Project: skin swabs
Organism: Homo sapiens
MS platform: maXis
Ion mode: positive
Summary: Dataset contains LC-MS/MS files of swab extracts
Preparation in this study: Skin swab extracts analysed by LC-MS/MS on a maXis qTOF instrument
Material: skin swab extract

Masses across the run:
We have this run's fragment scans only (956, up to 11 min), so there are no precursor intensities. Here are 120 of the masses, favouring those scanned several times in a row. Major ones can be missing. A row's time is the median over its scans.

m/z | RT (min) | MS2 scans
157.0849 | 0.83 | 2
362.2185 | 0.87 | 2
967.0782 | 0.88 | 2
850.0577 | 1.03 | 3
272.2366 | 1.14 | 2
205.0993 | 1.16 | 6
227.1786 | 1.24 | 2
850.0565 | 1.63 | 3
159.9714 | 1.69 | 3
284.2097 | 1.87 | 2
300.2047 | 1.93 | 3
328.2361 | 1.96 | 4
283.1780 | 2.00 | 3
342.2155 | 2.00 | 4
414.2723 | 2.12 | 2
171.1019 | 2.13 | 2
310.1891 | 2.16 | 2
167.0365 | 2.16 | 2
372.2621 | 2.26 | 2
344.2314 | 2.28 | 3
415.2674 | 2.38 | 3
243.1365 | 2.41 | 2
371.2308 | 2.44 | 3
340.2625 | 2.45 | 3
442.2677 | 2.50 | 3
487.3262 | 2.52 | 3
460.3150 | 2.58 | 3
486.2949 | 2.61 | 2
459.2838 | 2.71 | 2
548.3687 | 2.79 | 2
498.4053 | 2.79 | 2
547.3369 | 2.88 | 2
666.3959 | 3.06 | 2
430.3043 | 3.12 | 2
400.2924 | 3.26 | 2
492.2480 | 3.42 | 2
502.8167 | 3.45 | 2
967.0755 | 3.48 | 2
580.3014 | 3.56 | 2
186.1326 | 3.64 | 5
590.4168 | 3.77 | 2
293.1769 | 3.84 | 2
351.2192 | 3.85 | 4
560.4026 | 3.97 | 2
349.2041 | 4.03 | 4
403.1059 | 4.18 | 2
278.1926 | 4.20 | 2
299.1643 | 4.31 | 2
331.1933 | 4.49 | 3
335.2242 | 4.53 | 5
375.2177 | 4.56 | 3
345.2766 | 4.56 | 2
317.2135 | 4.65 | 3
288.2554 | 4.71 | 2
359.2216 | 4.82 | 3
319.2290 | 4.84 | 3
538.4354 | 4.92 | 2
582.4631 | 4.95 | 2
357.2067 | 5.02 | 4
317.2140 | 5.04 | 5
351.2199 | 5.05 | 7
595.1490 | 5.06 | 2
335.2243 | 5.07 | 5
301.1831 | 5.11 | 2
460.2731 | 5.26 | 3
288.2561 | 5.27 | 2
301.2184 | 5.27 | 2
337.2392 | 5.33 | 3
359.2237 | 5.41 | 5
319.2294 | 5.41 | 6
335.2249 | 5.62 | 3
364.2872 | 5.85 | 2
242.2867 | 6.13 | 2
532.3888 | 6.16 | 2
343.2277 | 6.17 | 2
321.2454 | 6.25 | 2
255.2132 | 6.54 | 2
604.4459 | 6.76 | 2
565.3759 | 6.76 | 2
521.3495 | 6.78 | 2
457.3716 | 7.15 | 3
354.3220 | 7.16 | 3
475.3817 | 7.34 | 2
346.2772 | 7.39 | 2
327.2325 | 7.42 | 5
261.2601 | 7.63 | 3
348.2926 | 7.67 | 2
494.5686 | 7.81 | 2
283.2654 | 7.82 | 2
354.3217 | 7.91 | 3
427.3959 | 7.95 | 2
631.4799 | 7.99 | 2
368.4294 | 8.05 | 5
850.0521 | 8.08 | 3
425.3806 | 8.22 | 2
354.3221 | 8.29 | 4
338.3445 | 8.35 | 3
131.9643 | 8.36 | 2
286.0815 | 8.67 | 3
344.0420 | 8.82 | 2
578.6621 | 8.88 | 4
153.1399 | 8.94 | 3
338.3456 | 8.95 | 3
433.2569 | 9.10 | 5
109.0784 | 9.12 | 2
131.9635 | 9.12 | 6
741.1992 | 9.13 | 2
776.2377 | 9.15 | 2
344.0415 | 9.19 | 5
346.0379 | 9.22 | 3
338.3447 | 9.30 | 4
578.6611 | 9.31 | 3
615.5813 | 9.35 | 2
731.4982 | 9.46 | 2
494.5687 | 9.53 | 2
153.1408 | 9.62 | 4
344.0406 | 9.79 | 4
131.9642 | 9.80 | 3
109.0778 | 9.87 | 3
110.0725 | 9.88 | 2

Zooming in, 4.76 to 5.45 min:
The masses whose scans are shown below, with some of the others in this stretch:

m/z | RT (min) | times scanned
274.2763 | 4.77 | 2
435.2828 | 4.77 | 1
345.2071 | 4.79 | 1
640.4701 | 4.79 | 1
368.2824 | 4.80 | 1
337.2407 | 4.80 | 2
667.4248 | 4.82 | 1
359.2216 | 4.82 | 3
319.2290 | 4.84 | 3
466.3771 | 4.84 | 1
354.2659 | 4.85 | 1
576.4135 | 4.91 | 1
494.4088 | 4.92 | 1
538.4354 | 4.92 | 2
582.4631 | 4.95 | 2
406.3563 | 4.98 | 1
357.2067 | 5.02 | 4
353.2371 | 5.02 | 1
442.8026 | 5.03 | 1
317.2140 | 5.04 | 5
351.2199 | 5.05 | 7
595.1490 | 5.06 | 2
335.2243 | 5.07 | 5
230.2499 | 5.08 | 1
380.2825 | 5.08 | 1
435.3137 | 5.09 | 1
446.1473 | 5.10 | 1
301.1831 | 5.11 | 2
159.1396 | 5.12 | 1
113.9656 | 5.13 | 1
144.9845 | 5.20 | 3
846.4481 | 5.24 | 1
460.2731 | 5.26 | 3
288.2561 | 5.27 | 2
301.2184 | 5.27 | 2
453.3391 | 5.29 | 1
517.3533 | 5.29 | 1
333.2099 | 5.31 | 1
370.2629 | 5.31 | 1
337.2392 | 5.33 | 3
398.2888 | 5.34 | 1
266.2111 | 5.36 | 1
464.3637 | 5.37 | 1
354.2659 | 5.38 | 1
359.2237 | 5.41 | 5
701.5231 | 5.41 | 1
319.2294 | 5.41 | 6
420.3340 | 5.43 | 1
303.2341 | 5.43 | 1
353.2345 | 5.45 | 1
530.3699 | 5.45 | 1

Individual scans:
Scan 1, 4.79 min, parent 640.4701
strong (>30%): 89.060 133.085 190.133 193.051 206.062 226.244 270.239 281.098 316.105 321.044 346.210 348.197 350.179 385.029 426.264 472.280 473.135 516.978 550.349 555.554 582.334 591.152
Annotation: Fragments with one fitting formula: 89.060 C4H9O2+. Often a marker: 89.060 (polyethylene glycol unit); isomers are possible. No formula scored well. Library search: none.

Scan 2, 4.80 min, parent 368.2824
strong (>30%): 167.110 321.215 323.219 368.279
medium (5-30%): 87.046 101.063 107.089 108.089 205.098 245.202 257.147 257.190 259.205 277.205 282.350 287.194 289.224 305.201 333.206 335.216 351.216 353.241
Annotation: Ion formula probably C21H38NO4+. A better scan would help confirm this. Much of the strong signal is not assigned to this ion.

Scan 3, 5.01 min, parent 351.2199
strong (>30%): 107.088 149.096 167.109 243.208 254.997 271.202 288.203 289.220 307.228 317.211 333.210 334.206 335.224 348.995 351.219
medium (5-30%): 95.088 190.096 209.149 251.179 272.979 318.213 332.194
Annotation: Ion formula C20H31O5+; adduct and structure open. A better scan would help confirm this. Much of the strong signal is not assigned to this ion.

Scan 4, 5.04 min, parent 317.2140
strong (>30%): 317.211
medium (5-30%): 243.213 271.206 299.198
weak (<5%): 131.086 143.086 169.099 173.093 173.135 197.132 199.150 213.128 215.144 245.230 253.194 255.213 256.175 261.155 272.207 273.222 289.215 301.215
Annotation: Tentatively 7-oxo-13-epi-pimara-8,15-dien-18-oic acid, C=CC1(C)CCC2=C(C1)C(=O)CC1C(C)(C(=O)O)CCCC21C or a related isomer (C20H28O3, [M+H]+). (p = 0.51). Class: Prenol lipids.
Peak assignments:
  m/z 131.086 C10H11+
  m/z 143.086 C11H11+
  m/z 197.132 C15H17+
  m/z 199.150 C15H19+
  m/z 213.128 C15H17O+
  m/z 215.144 C15H19O+
  m/z 243.213 C18H27+ (loss of C2H2O3)
  m/z 253.194 C19H25+ (loss of CH2O2 + H2O)
  m/z 271.206 C19H27O+ (loss of CH2O2)
  m/z 273.222 C19H29O+ (loss of CO2)
  m/z 289.215 C19H29O2+ (loss of CO)
  m/z 299.198 C20H27O2+ (loss of H2O)
  m/z 317.211 C20H29O3+ (precursor)
Ranked candidates for C20H28O3 [M+H]+:
  0.36 7-oxo-13-epi-pimara-8,15-dien-18-oic acid, C=CC1(C)CCC2=C(C1)C(=O)CC1C(C)(C(=O)O)CCCC21C
  0.64 other

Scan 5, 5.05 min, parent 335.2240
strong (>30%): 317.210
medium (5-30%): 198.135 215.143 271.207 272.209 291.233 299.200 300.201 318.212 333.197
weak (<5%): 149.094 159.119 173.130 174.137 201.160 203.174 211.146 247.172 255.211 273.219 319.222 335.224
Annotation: C20H31O4+; most likely C20H30O4 as [M+H]+. No structure assigned. A better scan would help confirm this. (p = 0.78).
Peak assignments:
  m/z 215.143 C15H19O+
  m/z 271.207 C19H27O+ (loss of CH2O2 + H2O)
  m/z 273.219 C19H29O+ (loss of CH2O3)
  m/z 291.233 C19H31O2+ (loss of CO2)
  m/z 299.200 C20H27O2+ (loss of 2 H2O)
  m/z 317.210 C20H29O3+ (loss of H2O)
  m/z 335.224 C20H31O4+ (precursor)
Ranked candidates for C20H30O4 [M+H]+:
  0.15 CC(C)C1(O)C=C2C(=O)CC3C(C)(C(=O)O)CCCC3(C)C2CC1
  0.85 other

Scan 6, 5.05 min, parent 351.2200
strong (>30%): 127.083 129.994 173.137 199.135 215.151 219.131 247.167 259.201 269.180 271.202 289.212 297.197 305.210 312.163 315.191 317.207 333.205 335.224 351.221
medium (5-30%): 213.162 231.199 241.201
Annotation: Ion formula probably C20H31O5+. A better scan would help confirm this. Much of the strong signal is not assigned to this ion.

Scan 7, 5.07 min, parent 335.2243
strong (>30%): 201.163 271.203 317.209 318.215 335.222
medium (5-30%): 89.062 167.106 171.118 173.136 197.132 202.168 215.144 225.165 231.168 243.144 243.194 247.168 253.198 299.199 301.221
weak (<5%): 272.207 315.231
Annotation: C20H31O4+; most likely C20H30O4 as [M+H]+. No structure assigned. (p = 0.84).
Peak assignments:
  m/z 167.106 C10H15O2+
  m/z 171.118 C13H15+
  m/z 201.163 C15H21+
  m/z 215.144 C15H19O+
  m/z 225.165 C17H21+
  m/z 243.194 C14H27O3+ (loss of C6H4O)
  m/z 247.168 C16H23O2+ (loss of C4H8O2)
  m/z 271.203 C19H27O+ (loss of CH2O2 + H2O)
  m/z 299.199 C20H27O2+ (loss of 2 H2O)
  m/z 317.209 C20H29O3+ (loss of H2O)
  m/z 335.222 C20H31O4+ (precursor)

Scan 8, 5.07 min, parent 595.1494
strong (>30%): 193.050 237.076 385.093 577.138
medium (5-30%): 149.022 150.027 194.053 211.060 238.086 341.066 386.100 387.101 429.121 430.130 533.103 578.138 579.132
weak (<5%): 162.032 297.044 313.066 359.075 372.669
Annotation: [M+H]+ of C30H26O13; best candidate, uncertain: O=C(O)c1ccc(C(=O)OCCOC(=O)c2ccc(C(=O)OCCOC(=O)c3ccc(C(=O)OCCO)cc3)cc2)cc1. (p = 0.59).
Peak assignments:
  m/z 149.022 C8H5O3+
  m/z 193.050 C10H9O4+
  m/z 211.060 C10H11O5+
  m/z 237.076 C12H13O5+
  m/z 297.044 C9H13O11+
  m/z 341.066 C18H13O7+
  m/z 359.075 C18H15O8+
  m/z 387.101 C27H15O3+
  m/z 429.121 C22H21O9+
  m/z 533.103 C28H21O11+ (loss of C2H6O2)
  m/z 577.138 C30H25O12+ (loss of H2O)
Ranked candidates for C30H26O13 [M+H]+:
  0.59 O=C(O)c1ccc(C(=O)OCCOC(=O)c2ccc(C(=O)OCCOC(=O)c3ccc(C(=O)OCCO)cc3)cc2)cc1
  0.41 other

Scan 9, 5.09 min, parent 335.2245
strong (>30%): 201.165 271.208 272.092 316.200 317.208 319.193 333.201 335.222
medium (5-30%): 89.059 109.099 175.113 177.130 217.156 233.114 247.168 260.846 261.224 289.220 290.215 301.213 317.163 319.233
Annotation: Ion formula C20H31O4+; adduct and structure open. A better scan would help confirm this.

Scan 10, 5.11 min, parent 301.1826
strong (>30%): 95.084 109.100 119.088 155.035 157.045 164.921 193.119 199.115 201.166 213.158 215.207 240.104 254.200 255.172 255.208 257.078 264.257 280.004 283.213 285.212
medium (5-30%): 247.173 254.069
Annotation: Ion formula probably C19H25O3+. A better scan would help confirm this.

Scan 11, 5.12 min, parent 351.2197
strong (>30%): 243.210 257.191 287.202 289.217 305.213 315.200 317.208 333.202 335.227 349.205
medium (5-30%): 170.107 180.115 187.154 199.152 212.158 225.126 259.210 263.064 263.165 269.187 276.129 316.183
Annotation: Ion formula probably C20H31O5+.

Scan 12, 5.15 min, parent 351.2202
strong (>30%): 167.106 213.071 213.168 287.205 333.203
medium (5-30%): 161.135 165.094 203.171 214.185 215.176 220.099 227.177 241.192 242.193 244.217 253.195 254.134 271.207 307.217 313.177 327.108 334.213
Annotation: Ion formula C20H31O5+; adduct and structure open. A better scan would help confirm this. Much of the strong signal is not assigned to this ion.

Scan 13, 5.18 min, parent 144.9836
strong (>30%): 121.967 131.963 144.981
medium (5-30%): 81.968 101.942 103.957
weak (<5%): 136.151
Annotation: Likely chromium adduct ion: CrC2H7NO3+. (p = 0.86)

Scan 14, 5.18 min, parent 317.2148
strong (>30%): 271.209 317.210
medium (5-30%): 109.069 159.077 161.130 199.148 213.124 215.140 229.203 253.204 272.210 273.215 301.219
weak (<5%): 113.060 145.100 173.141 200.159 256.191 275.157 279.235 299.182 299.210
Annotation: Ion formula probably C20H29O3+. A better scan would help confirm this.

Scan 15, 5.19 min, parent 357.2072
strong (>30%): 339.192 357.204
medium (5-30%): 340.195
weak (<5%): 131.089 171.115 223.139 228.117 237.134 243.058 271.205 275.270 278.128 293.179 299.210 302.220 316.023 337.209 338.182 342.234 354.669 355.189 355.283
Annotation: Elutes with scan 5, and the two masses fit one molecule, C20H30O4, as [M+H]+ there and [M+Na]+ here. So this ion is probably C20H30NaO4+.
Peak assignments:
  m/z 339.192 C20H28NaO3+ (loss of H2O)
  m/z 357.204 C20H30NaO4+ (precursor)

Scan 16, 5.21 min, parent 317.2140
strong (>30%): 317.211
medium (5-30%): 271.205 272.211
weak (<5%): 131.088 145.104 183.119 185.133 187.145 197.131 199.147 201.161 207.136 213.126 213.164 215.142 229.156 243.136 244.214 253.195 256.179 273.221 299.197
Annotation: Ion formula probably C20H29O3+. (p = 0.80).
Peak assignments:
  m/z 185.133 C14H17+
  m/z 197.131 C15H17+
  m/z 199.147 C15H19+
  m/z 201.161 C15H21+
  m/z 207.136 C13H19O2+
  m/z 213.126 C15H17O+
  m/z 213.164 C16H21+
  m/z 215.142 C15H19O+
  m/z 243.136 C16H19O2+ (loss of C4H10O)
  m/z 253.195 C19H25+ (loss of CH2O2 + H2O)
  m/z 271.205 C19H27O+ (loss of CH2O2)
  m/z 273.221 C19H29O+ (loss of CO2)
  m/z 299.197 C20H27O2+ (loss of H2O)
  m/z 317.211 C20H29O3+ (precursor)

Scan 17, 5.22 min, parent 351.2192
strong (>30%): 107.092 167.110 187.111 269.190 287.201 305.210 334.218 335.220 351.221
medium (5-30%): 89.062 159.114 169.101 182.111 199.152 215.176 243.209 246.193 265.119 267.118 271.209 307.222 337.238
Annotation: Ion formula probably C20H31O5+. Much of the strong signal is not assigned to this ion.

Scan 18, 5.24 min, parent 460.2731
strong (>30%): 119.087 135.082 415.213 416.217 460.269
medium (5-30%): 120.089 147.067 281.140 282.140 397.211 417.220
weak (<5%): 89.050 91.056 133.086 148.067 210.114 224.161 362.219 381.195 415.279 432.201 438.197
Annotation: Ion formula probably C26H38NO6+. (p = 0.59).
Peak assignments:
  m/z 119.087 C9H11+
  m/z 135.082 C9H11O+
  m/z 210.114 C11H16NO3+
  m/z 281.140 C15H21O5+
  m/z 415.213 C24H31O6+ (loss of C2H7N)
  m/z 460.269 C26H38NO6+ (precursor)

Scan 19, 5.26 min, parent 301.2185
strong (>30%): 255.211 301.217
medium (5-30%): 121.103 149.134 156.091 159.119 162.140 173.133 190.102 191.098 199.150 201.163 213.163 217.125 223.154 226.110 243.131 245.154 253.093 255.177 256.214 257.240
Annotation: Ion formula probably C20H29O2+.

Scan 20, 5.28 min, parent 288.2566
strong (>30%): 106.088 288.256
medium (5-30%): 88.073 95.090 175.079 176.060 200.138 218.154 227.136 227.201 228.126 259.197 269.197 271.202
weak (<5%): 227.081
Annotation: Ion formula C16H34NO3+; adduct and structure open. A better scan would help confirm this.

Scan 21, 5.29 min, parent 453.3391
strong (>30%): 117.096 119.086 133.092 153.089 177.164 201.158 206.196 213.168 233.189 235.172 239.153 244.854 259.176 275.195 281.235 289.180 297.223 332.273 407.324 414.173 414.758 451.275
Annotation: Ion formula probably C30H45O3+. A better scan would help confirm this. Much of the strong signal is not assigned to this ion.

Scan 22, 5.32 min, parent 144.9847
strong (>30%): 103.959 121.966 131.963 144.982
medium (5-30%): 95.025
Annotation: Likely chromium adduct ion: CrC2H7NO3+. (p = 0.86)

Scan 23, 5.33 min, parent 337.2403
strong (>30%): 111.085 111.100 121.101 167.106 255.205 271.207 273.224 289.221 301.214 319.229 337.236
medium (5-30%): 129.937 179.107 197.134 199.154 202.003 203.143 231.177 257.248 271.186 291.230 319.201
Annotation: Ion formula probably C20H33O4+.

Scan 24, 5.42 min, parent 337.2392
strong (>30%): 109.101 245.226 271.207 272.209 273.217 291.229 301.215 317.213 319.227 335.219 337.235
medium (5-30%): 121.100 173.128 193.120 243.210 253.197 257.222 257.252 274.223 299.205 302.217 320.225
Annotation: Ion formula C20H33O4+; adduct and structure open.

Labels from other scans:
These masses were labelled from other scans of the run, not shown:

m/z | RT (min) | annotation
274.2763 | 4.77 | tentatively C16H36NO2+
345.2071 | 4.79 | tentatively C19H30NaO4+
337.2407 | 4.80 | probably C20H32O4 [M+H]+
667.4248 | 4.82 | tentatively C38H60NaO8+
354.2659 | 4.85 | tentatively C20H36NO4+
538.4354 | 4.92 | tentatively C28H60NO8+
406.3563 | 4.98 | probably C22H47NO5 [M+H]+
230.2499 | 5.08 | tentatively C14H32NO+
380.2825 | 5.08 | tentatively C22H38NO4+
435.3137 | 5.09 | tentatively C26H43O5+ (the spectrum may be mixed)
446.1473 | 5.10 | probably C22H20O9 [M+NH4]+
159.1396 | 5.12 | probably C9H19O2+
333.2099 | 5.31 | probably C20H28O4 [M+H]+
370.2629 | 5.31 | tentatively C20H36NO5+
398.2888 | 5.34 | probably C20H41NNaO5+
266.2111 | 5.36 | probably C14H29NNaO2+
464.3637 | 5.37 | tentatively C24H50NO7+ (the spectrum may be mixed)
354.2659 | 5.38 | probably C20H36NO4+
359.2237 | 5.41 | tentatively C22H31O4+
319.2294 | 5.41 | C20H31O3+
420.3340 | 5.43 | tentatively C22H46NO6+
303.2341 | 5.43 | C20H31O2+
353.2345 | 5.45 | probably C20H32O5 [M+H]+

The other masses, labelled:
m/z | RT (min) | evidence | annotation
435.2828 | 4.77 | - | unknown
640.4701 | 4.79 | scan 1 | unknown
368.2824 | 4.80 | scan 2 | tentatively C21H38NO4+ (the spectrum may be mixed)
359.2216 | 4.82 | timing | probably [M+Na]+ of the molecule that gives 337.2407 (C20H32O4)
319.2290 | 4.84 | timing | probably [M+H-H2O]+ of the molecule that gives 337.2407 (C20H32O4)
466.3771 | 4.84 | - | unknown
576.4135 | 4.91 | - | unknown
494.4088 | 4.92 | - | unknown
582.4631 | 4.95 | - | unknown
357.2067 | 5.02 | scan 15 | probably C20H30O4 [M+Na]+
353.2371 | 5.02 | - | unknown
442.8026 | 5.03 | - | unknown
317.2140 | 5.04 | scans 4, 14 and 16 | tentatively 7-oxo-13-epi-pimara-8,15-dien-18-oic acid or an isomer, C20H28O3 [M+H]+
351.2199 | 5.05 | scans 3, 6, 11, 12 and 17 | probably C20H31O5+ (the spectrum may be mixed)
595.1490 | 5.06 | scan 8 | tentatively O=C(O)c1ccc(C(=O)OCCOC(=O)c2ccc(C(=O)OCCOC(=O)c3ccc(C(=O)OCCO)cc3)cc2)cc1, C30H26O13 [M+H]+, usually a lab contaminant
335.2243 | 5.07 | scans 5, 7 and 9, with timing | probably [M+H]+ of the molecule that gives 357.2067 (C20H30O4)
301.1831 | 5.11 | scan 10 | tentatively C19H25O3+
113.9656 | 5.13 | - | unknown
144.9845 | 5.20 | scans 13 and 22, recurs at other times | probably a chromium adduct ion (perhaps background, or a peak's tail)
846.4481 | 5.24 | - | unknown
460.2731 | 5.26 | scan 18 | tentatively C26H38NO6+
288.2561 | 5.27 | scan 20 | probably C16H34NO3+
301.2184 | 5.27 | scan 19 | tentatively C20H29O2+
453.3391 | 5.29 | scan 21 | tentatively C30H45O3+ (the spectrum may be mixed)
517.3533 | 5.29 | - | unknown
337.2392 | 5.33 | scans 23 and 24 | tentatively C20H33O4+
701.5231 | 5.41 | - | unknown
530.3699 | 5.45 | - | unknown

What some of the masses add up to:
- At 4.80 min, 3 masses probably come from one molecule, C20H32O4: 337.2407 [M+H]+, 359.2216 [M+Na]+ and 319.2290 [M+H-H2O]+.
- At 5.02 min, 2 masses probably come from one molecule, C20H30O4: 357.2067 [M+Na]+ and 335.2243 [M+H]+.